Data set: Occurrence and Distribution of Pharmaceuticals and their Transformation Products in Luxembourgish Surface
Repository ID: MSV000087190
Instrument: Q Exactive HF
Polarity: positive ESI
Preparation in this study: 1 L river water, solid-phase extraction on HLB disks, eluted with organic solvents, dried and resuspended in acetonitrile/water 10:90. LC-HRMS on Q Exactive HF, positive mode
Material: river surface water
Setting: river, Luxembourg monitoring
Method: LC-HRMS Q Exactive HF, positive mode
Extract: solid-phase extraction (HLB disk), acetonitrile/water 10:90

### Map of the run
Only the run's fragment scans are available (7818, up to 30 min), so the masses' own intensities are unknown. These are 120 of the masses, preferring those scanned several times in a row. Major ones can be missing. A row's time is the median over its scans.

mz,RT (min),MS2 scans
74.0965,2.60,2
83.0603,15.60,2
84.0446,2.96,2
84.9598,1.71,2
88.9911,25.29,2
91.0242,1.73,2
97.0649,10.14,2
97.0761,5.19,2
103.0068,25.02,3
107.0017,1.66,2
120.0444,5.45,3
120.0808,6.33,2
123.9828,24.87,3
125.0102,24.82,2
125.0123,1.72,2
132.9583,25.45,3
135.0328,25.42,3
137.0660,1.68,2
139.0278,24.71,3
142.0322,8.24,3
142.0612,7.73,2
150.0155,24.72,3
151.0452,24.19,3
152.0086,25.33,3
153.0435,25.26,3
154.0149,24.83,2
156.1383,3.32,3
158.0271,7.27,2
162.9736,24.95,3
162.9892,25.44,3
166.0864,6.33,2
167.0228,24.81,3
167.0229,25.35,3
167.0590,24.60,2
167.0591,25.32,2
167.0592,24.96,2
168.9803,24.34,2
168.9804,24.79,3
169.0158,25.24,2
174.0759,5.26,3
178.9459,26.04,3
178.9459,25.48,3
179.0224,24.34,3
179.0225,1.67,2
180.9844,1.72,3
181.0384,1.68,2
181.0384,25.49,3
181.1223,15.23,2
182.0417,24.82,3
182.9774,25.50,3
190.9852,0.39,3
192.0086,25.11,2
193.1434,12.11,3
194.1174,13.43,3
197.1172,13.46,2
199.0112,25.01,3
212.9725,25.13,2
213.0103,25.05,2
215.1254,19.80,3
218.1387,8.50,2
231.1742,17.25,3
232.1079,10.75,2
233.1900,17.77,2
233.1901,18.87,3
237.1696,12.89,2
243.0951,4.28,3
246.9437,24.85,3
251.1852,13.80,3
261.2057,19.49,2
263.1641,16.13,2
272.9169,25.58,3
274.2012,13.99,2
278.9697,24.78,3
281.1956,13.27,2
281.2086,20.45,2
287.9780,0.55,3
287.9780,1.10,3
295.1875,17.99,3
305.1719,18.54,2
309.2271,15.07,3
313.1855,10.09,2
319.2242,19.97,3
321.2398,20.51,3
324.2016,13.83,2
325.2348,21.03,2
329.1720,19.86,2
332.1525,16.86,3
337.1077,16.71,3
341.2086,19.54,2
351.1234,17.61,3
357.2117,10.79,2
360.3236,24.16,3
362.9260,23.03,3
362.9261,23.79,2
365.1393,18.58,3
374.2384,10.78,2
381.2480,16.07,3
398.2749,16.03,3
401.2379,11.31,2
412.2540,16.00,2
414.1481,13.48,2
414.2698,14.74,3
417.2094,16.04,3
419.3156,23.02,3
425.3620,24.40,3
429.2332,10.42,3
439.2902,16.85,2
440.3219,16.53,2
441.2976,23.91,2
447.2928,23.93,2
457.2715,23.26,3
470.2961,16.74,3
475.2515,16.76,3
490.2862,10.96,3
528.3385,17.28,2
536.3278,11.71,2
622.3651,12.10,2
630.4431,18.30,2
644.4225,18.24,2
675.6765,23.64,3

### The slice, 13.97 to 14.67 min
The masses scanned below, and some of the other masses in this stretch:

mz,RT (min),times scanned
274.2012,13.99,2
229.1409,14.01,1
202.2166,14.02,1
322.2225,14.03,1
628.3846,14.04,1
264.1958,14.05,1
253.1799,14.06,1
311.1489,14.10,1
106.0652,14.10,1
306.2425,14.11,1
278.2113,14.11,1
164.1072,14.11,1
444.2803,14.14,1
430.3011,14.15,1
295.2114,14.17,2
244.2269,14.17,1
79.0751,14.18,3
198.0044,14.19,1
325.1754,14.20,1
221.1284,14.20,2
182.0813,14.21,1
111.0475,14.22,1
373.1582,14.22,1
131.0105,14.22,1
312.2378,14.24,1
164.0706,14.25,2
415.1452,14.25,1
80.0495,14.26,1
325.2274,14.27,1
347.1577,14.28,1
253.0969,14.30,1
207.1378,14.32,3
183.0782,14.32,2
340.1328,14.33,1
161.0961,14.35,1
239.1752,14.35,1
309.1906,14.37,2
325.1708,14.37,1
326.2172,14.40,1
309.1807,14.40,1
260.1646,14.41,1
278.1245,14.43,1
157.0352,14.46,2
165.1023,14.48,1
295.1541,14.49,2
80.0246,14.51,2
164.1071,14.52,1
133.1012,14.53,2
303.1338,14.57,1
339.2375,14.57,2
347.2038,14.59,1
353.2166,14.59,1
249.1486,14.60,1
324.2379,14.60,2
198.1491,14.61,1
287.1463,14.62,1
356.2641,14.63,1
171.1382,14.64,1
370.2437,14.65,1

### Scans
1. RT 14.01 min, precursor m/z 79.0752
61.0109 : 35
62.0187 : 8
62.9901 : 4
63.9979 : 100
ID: Tentative composition C3H11O2+. This ion alone may not settle the call.

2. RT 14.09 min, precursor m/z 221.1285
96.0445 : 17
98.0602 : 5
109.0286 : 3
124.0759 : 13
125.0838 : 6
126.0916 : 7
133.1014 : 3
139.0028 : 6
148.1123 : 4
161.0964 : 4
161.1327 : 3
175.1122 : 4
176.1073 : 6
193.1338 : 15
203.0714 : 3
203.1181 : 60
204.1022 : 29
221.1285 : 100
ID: C12H17N2O2+; most likely C12H16N2O2 as [M+H]+. No structure assigned.
Annotated peaks:
- 221.1285 precursor
- 204.1022 C12H14NO2+
- 203.1181 C12H15N2O+
- 193.1338 C11H17N2O+
- 176.1073 C11H14NO+
- 161.0964 C11H13O+
- 148.1123 C10H14N+
- 133.1014 C10H13+
- 126.0916 C7H12NO+
- 124.0759 C7H10NO+
- 109.0286 C6H5O2+
- 98.0602 C5H8NO+
- 96.0445 C5H6NO+

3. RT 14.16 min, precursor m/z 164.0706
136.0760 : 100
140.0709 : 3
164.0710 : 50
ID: The ion is C9H10NO2+.
Annotated peaks:
- 164.0710 precursor
- 136.0760 C8H10NO+

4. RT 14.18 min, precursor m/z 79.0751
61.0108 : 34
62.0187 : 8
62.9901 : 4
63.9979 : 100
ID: Tentative composition C3H11O2+. This ion alone may not settle the call.

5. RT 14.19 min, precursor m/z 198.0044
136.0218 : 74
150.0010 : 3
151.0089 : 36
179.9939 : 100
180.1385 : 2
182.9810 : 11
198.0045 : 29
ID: C8H8NOS2+; most likely C8H7NOS2 as [M+H]+. No structure assigned. Class: Benzothiazoles.
Chance of each structure for C8H7NOS2 [M+H]+:
- 2-methylsulfinyl-1,3-benzothiazole, CS(=O)c1nc2ccccc2s1 (in silico), p=0.21
- none of these, p=0.79
Annotated peaks:
- 198.0045 precursor
- 182.9810 C7H5NOS2+•
- 179.9939 C8H6NS2+
- 151.0089 C7H5NOS+•
- 136.0218 C7H6NS+

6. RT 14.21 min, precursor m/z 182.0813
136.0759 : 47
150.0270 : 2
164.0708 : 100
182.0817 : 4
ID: C9H12NO3+; most likely C9H11NO3 as [M+H]+. No structure assigned.
Chance of each structure for C9H11NO3 [M+H]+:
- Tyrosine, NC(Cc1ccc(O)cc1)C(=O)O, p=0.13
- none of these, p=0.87
Annotated peaks:
- 182.0817 precursor
- 164.0708 C9H10NO2+
- 136.0759 C8H10NO+

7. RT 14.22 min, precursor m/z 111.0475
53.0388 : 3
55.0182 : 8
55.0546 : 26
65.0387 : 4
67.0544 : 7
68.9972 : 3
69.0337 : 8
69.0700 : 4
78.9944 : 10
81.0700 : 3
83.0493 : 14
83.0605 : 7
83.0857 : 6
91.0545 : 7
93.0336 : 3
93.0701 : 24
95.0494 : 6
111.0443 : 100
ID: No annotation.

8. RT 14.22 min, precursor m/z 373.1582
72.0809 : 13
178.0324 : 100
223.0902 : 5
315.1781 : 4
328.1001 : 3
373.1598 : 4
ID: C20H24N2O3S, seen as [M+H]+; assigned to Desacetyldiltiazem, COc1ccc(C2Sc3ccccc3N(CCN(C)C)C(=O)C2O)cc1. Class: Benzothiazepines.
Chance of each structure for C20H24N2O3S [M+H]+:
- Desacetyldiltiazem, COc1ccc(C2Sc3ccccc3N(CCN(C)C)C(=O)C2O)cc1, p=0.99
- none of these, p=0.01
Annotated peaks:
- 373.1598 precursor
- 223.0902 C11H15N2OS+
- 178.0324 C9H8NOS+
- 72.0809 C4H10N+ from *CCN(C)C

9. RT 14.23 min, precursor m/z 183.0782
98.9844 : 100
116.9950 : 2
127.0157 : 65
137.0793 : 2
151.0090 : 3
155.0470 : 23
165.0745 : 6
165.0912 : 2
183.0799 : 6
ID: C6H15O4P, seen as [M+H]+; assigned to Triethyl phosphate, CCOP(=O)(OCC)OCC. Class: Organic phosphoric acids and derivatives.
Chance of each structure for C6H15O4P [M+H]+:
- Triethyl phosphate, CCOP(=O)(OCC)OCC, p=0.98
- none of these, p=0.02
Annotated peaks:
- 183.0799 precursor
- 155.0470 C4H12O4P+
- 127.0157 C2H8O4P+
- 98.9844 H4O4P+

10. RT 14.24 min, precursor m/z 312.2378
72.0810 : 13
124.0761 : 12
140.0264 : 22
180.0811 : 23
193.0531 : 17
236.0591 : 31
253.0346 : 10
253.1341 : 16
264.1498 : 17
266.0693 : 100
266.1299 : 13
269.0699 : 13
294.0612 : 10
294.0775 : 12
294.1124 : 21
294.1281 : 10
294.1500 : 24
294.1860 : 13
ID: Tentative composition C14H34NO6+. This ion alone may not settle the call.

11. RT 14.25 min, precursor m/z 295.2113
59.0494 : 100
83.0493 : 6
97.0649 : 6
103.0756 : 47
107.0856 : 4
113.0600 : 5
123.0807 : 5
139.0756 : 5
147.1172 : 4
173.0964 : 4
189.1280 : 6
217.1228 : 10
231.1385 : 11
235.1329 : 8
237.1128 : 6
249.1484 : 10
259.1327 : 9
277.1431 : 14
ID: C14H31O6+; most likely C14H30O6 as [M+H]+. No structure assigned. Class: Organooxygen compounds.
Chance of each structure for C14H30O6 [M+H]+:
- CC(O)COC(C)COC(C)COC(C)COCCO (in silico), p=0.13
- none of these, p=0.87
Annotated peaks:
- 139.0756 C8H11O2+
- 123.0807 C8H11O+
- 113.0600 C6H9O2+
- 107.0856 C8H11+
- 103.0756 C5H11O2+
- 97.0649 C6H9O+
- 83.0493 C5H7O+
- 59.0494 C3H7O+

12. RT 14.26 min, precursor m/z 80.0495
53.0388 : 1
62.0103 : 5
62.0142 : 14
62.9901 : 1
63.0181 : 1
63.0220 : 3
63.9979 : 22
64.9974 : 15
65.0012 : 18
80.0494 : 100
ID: Tentative composition C5H6N+.

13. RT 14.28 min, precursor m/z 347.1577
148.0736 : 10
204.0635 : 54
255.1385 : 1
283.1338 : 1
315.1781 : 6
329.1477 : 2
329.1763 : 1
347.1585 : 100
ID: Tentative composition C16H24N2NaO5+.
Annotated peaks:
- 347.1585 precursor
- 204.0635 C9H11NNaO3+
- 148.0736 C7H11NNaO+

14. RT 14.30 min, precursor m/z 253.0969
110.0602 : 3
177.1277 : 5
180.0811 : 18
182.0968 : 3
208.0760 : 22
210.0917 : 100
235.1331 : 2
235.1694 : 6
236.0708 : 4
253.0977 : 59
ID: C15H12N2O2, [M+H]+: 2-Hydroxycarbamazepine or an isomer (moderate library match). NC(=O)N1c2ccccc2C=Cc2cc(O)ccc21 The spectrum does not separate it from 3-Hydroxycarbamazepine (NC(=O)N1c2ccccc2C=Cc2ccc(O)cc21). Belongs to Organoheterocyclic compounds / Benzazepines.
Annotated peaks:
- 253.0977 precursor
- 236.0708 C15H10NO2+
- 210.0917 C14H12NO+
- 208.0760 C14H10NO+

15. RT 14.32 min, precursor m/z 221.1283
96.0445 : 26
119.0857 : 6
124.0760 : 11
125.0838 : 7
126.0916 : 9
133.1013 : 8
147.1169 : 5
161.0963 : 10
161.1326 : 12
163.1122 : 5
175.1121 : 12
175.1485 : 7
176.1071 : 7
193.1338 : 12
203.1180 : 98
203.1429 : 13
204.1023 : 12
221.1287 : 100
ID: C12H17N2O2+; most likely C12H16N2O2 as [M+H]+. No structure assigned.
Annotated peaks:
- 221.1287 precursor
- 204.1023 C12H14NO2+
- 203.1180 C12H15N2O+
- 193.1338 C11H17N2O+
- 176.1071 C11H14NO+
- 163.1122 C11H15O+
- 161.0963 C11H13O+
- 147.1169 C11H15+
- 133.1013 C10H13+
- 126.0916 C7H12NO+
- 124.0760 C7H10NO+
- 119.0857 C9H11+
- 96.0445 C5H6NO+

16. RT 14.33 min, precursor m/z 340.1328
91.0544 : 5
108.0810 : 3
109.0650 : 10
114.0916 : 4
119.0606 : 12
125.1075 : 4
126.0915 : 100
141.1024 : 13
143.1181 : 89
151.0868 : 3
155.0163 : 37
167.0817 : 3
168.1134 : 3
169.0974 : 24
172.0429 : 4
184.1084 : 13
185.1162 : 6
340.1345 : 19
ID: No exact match. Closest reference: Gliclazide, Cc1ccc(S(=O)(=O)NC(=O)NN2CC3CCCC3C2)cc1 ([M+H]+ 324.1376), shifted by +15.9949 (+O). That gives C15H21N3O4S ([M+H]+). Reads as an extra oxygen (hydroxylated or oxidized form). The formula is firmer than the structure.
Annotated peaks:
- 340.1345 precursor
- 184.1084 C8H14N3O2+
- 172.0429 C7H10NO2S+
- 169.0974 C8H13N2O2+
- 168.1134 C8H14N3O+
- 167.0817 C8H11N2O2+
- 155.0163 C7H7O2S+
- 151.0868 C8H11N2O+
- 143.1181 C7H15N2O+
- 141.1024 C7H13N2O+
- 126.0915 C7H12NO+
- 125.1075 C7H13N2+
- 119.0606 C7H7N2+
- 109.0650 C7H9O+
- 91.0544 C7H7+

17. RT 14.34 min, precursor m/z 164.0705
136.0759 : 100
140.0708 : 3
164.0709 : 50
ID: Appears at about the same time as scan 6, and the two masses fit one molecule, C9H11NO3, as [M+H]+ there and [M+H-H2O]+ here. So this ion is probably C9H10NO2+.
Chance of each structure for C9H9NO2 [M+H]+:
- 5,6-dimethylpyridine-2,3-dicarbaldehyde, Cc1cc(C=O)c(C=O)nc1C, p=0.14
- none of these, p=0.86
Annotated peaks:
- 164.0709 precursor
- 136.0759 C8H10NO+

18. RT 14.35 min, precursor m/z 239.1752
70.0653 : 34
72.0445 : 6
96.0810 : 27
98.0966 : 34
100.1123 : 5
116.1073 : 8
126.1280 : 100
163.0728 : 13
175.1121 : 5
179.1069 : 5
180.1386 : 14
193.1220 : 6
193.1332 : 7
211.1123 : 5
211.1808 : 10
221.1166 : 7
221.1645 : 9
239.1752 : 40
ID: The ion is C13H23N2O2+.
Annotated peaks:
- 239.1752 precursor
- 221.1645 C13H21N2O+
- 211.1808 C12H23N2O+
- 193.1332 C11H17N2O+
- 193.1220 C12H17O2+
- 180.1386 C11H18NO+
- 179.1069 C11H15O2+
- 175.1121 C12H15O+
- 126.1280 C8H16N+
- 116.1073 C6H14NO+
- 100.1123 C6H14N+
- 98.0966 C6H12N+
- 96.0810 C6H10N+
- 72.0445 C3H6NO+
- 70.0653 C4H8N+

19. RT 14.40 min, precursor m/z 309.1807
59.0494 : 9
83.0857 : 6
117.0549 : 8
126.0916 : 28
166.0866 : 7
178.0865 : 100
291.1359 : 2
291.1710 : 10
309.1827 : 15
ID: The ion is C16H25N2O4+.
Annotated peaks:
- 309.1827 precursor
- 291.1710 C16H23N2O3+
- 178.0865 C10H12NO2+
- 166.0866 C9H12NO2+
- 126.0916 C7H12NO+
- 117.0549 C5H9O3+
- 83.0857 C6H11+
- 59.0494 C3H7O+

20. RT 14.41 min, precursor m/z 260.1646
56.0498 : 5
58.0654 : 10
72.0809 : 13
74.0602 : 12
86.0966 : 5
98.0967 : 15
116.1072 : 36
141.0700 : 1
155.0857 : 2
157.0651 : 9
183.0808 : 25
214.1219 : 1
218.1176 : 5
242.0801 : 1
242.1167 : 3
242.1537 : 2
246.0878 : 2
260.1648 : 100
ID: C16H22NO2+; most likely C16H21NO2 as [M+H]+. No structure assigned. Class: Naphthalenes.
Annotated peaks:
- 260.1648 precursor
- 242.1537 C16H20NO+
- 218.1176 C13H16NO2+
- 183.0808 C13H11O+
- 157.0651 C11H9O+
- 155.0857 C12H11+
- 116.1072 C6H14NO+
- 98.0967 C6H12N+
- 86.0966 C5H12N+
- 74.0602 C3H8NO+
- 72.0809 C4H10N+
- 58.0654 C3H8N+
- 56.0498 C3H6N+

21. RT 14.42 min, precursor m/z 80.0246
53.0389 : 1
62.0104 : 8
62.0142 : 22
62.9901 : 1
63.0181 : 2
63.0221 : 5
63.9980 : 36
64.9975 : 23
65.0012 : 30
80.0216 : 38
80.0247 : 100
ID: The ion is C2H7OS+. The selected precursor is its M+1 isotope peak.

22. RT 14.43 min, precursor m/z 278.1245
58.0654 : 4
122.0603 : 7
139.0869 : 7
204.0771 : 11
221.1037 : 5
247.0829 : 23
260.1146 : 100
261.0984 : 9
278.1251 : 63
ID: The ion is C12H16N5O3+.
Annotated peaks:
- 278.1251 precursor
- 261.0984 C12H13N4O3+
- 260.1146 C12H14N5O2+
- 247.0829 C11H11N4O3+
- 221.1037 C10H13N4O2+
- 204.0771 C10H10N3O2+
- 139.0869 C7H11N2O+
- 122.0603 C7H8NO+

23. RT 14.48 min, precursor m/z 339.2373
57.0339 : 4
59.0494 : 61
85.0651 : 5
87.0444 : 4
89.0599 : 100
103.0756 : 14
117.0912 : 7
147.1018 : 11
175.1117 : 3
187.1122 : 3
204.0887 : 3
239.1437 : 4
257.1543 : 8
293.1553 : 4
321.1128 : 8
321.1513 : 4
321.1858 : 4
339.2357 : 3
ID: C16H35O7+; most likely C16H34O7 as [M+H]+. No structure assigned. Class: Organooxygen compounds.
Annotated peaks:
- 339.2357 precursor
- 147.1018 C7H15O3+
- 117.0912 C6H13O2+
- 103.0756 C5H11O2+
- 89.0599 C4H9O2+
- 87.0444 C4H7O2+
- 85.0651 C5H9O+
- 59.0494 C3H7O+
- 57.0339 C3H5O+

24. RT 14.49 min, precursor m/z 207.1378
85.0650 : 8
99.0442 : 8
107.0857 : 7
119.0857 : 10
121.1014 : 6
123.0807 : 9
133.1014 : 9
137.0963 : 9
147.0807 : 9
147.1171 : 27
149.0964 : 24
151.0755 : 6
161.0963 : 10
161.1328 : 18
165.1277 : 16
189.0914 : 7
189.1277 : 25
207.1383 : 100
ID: C13H19O2+; most likely C13H18O2 as [M+H]+. No structure assigned.
Chance of each structure for C13H18O2 [M+H]+:
- 4-Oxo-b-ionone, CC(=O)C=CC1=C(C)C(=O)CCC1(C)C, p=0.07
- CC1=CCC2(O1)C(C)=CC(=O)CC2(C)C, p=0.06
- 3,5,5-trimethyl-4-[(E)-3-oxobut-1-enyl]cyclohex-3-en-1-one, CC(=O)C=CC1=C(C)CC(=O)CC1(C)C, p=0.05
- none of these, p=0.82
Annotated peaks:
- 207.1383 precursor
- 189.1277 C13H17O+
- 165.1277 C11H17O+
- 161.1328 C12H17+
- 161.0963 C11H13O+
- 151.0755 C9H11O2+
- 149.0964 C10H13O+
- 147.1171 C11H15+
- 147.0807 C10H11O+
- 137.0963 C9H13O+
- 133.1014 C10H13+
- 123.0807 C8H11O+
- 121.1014 C9H13+
- 119.0857 C9H11+
- 107.0857 C8H11+
- 99.0442 C5H7O2+
- 85.0650 C5H9O+

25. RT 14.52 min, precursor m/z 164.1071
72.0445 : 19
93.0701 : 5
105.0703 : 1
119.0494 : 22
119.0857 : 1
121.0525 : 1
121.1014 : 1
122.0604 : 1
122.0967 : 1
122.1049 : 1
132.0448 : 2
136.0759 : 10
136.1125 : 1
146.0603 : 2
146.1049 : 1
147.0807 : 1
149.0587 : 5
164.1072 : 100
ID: C10H14NO+; most likely C10H13NO as [M+H]+. No structure assigned.
Annotated peaks:
- 164.1072 precursor
- 136.1125 C9H14N+
- 136.0759 C8H10NO+
- 122.0967 C8H12N+
- 122.0604 C7H8NO+
- 119.0494 C8H7O+
- 105.0703 C8H9+
- 93.0701 C7H9+
- 72.0445 C3H6NO+

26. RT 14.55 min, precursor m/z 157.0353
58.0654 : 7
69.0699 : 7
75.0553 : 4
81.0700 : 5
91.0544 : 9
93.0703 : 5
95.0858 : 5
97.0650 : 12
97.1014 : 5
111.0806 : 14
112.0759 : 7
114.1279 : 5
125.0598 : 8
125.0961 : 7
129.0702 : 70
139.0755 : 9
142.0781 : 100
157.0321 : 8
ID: Tentative composition C4H13O2S2+. This ion alone may not settle the call.

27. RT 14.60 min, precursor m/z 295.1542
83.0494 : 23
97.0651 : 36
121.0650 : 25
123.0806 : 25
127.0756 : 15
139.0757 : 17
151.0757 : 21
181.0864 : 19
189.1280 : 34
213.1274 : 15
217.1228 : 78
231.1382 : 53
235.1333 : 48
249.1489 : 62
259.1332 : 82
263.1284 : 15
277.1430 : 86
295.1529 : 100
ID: C16H23O5+; most likely C16H22O5 as [M+H]+. No structure assigned.
Chance of each structure for C16H22O5 [M+H]+:
- CC1=C(C=O)OC2OC3(C)CCC4C(C)CCC1C24OO3, p=0.12
- CC=C1C(=O)OC2OC3(C)CCC4C(C)CCC1C24OO3, p=0.03
- none of these, p=0.85
Annotated peaks:
- 295.1529 precursor
- 277.1430 C16H21O4+
- 263.1284 C15H19O4+
- 259.1332 C16H19O3+
- 249.1489 C15H21O3+
- 235.1333 C14H19O3+
- 231.1382 C15H19O2+
- 217.1228 C14H17O2+
- 213.1274 C15H17O+
- 189.1280 C13H17O+
- 181.0864 C10H13O3+
- 151.0757 C9H11O2+
- 139.0757 C8H11O2+
- 127.0756 C7H11O2+
- 123.0806 C8H11O+
- 121.0650 C8H9O+
- 97.0651 C6H9O+
- 83.0494 C5H7O+

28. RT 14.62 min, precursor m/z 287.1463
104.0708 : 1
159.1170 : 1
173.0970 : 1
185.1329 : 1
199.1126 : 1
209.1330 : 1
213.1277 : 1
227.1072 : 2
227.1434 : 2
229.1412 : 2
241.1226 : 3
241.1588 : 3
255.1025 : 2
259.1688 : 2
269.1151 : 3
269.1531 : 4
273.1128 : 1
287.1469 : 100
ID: Fragments with one fitting formula: 159.1170 C12H15+, 104.0708 C4H10NO2+.

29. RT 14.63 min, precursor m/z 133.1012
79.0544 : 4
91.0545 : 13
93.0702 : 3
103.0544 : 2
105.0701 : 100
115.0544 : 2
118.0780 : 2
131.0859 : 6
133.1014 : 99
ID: The ion is C10H13+.
Annotated peaks:
- 133.1014 precursor
- 105.0701 C8H9+
- 91.0545 C7H7+
- 79.0544 C6H7+

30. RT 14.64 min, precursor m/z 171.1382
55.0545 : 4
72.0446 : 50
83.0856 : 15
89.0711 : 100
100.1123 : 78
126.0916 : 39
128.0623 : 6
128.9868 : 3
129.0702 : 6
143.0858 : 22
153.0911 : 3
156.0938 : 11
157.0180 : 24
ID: C10H19O2+; most likely C10H18O2 as [M+H]+. No structure assigned.

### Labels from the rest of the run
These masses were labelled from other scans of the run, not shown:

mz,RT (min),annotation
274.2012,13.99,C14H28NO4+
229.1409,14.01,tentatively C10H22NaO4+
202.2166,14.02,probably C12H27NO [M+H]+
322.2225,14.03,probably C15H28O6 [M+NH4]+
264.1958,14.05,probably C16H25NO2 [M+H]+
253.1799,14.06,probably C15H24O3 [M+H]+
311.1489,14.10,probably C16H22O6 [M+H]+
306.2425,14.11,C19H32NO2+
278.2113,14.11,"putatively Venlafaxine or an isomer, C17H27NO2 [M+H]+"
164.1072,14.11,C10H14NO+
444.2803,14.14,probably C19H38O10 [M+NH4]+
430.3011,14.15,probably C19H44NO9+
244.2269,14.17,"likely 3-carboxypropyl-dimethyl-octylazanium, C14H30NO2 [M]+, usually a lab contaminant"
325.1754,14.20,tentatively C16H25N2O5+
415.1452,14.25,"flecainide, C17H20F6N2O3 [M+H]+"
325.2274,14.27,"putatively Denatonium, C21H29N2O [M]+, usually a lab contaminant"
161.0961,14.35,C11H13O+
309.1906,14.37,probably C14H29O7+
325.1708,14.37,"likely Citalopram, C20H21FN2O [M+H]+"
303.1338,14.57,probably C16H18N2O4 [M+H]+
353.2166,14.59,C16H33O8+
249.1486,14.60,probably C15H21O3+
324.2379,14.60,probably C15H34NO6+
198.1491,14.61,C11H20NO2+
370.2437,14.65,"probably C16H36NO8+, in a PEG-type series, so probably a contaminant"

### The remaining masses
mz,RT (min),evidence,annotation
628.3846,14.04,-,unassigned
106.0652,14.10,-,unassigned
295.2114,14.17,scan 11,"probably C14H30O6 [M+H]+, in a PEG-type series, so probably a contaminant"
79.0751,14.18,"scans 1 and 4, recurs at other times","tentatively C3H11O2+ (perhaps background, or a peak's tail)"
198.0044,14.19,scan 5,probably C8H7NOS2 [M+H]+
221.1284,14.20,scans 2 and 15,probably C12H16N2O2 [M+H]+
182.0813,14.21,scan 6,probably C9H11NO3 [M+H]+
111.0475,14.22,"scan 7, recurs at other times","unassigned (perhaps background, or a peak's tail)"
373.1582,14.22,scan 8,"Desacetyldiltiazem, C20H24N2O3S [M+H]+"
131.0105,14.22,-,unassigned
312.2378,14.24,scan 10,tentatively C14H34NO6+
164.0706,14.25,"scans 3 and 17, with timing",probably [M+H-H2O]+ of the molecule that gives 182.0813 (C9H11NO3)
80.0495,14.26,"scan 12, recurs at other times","tentatively C5H6N+ (perhaps background, or a peak's tail)"
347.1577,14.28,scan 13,tentatively C16H24N2NaO5+
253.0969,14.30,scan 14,"tentatively 2-Hydroxycarbamazepine or an isomer, C15H12N2O2 [M+H]+"
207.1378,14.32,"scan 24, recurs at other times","probably C13H18O2 [M+H]+ (perhaps background, or a peak's tail)"
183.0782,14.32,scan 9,"Triethyl phosphate, C6H15O4P [M+H]+, usually a lab contaminant"
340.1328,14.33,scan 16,probably C15H21N3O4S [M+H]+
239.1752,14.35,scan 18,C13H23N2O2+
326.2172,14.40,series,"likely a PEG-type polymer or detergent, in a series with steps of C2H4O"
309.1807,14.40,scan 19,C16H25N2O4+
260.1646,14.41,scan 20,probably C16H21NO2 [M+H]+
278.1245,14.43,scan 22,C12H16N5O3+
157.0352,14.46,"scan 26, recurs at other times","tentatively C4H13O2S2+ (perhaps background, or a peak's tail)"
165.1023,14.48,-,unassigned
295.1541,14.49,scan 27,probably C16H22O5 [M+H]+
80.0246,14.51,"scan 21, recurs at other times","perhaps an isotope peak of C2H7OS+ (perhaps background, or a peak's tail)"
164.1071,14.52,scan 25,probably C10H13NO [M+H]+
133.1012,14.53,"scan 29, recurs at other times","C10H13+ (perhaps background, or a peak's tail)"
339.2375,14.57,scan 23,"probably C16H34O7 [M+H]+, in a PEG-type series, so probably a contaminant"
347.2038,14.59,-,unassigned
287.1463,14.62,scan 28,unassigned
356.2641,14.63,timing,"probably [M+NH4]+ of the molecule that gives 339.2375 (C16H34O7), in a PEG-type series, so probably a contaminant"
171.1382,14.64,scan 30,probably C10H18O2 [M+H]+

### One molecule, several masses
- At 14.21 min, 2 masses probably come from one molecule, C9H11NO3: 182.0813 [M+H]+ and 164.0706 [M+H-H2O]+.
- At 14.57 min, 2 masses probably come from one molecule, C16H34O7, in a PEG-type series, so probably a contaminant: 339.2375 [M+H]+ and 356.2641 [M+NH4]+.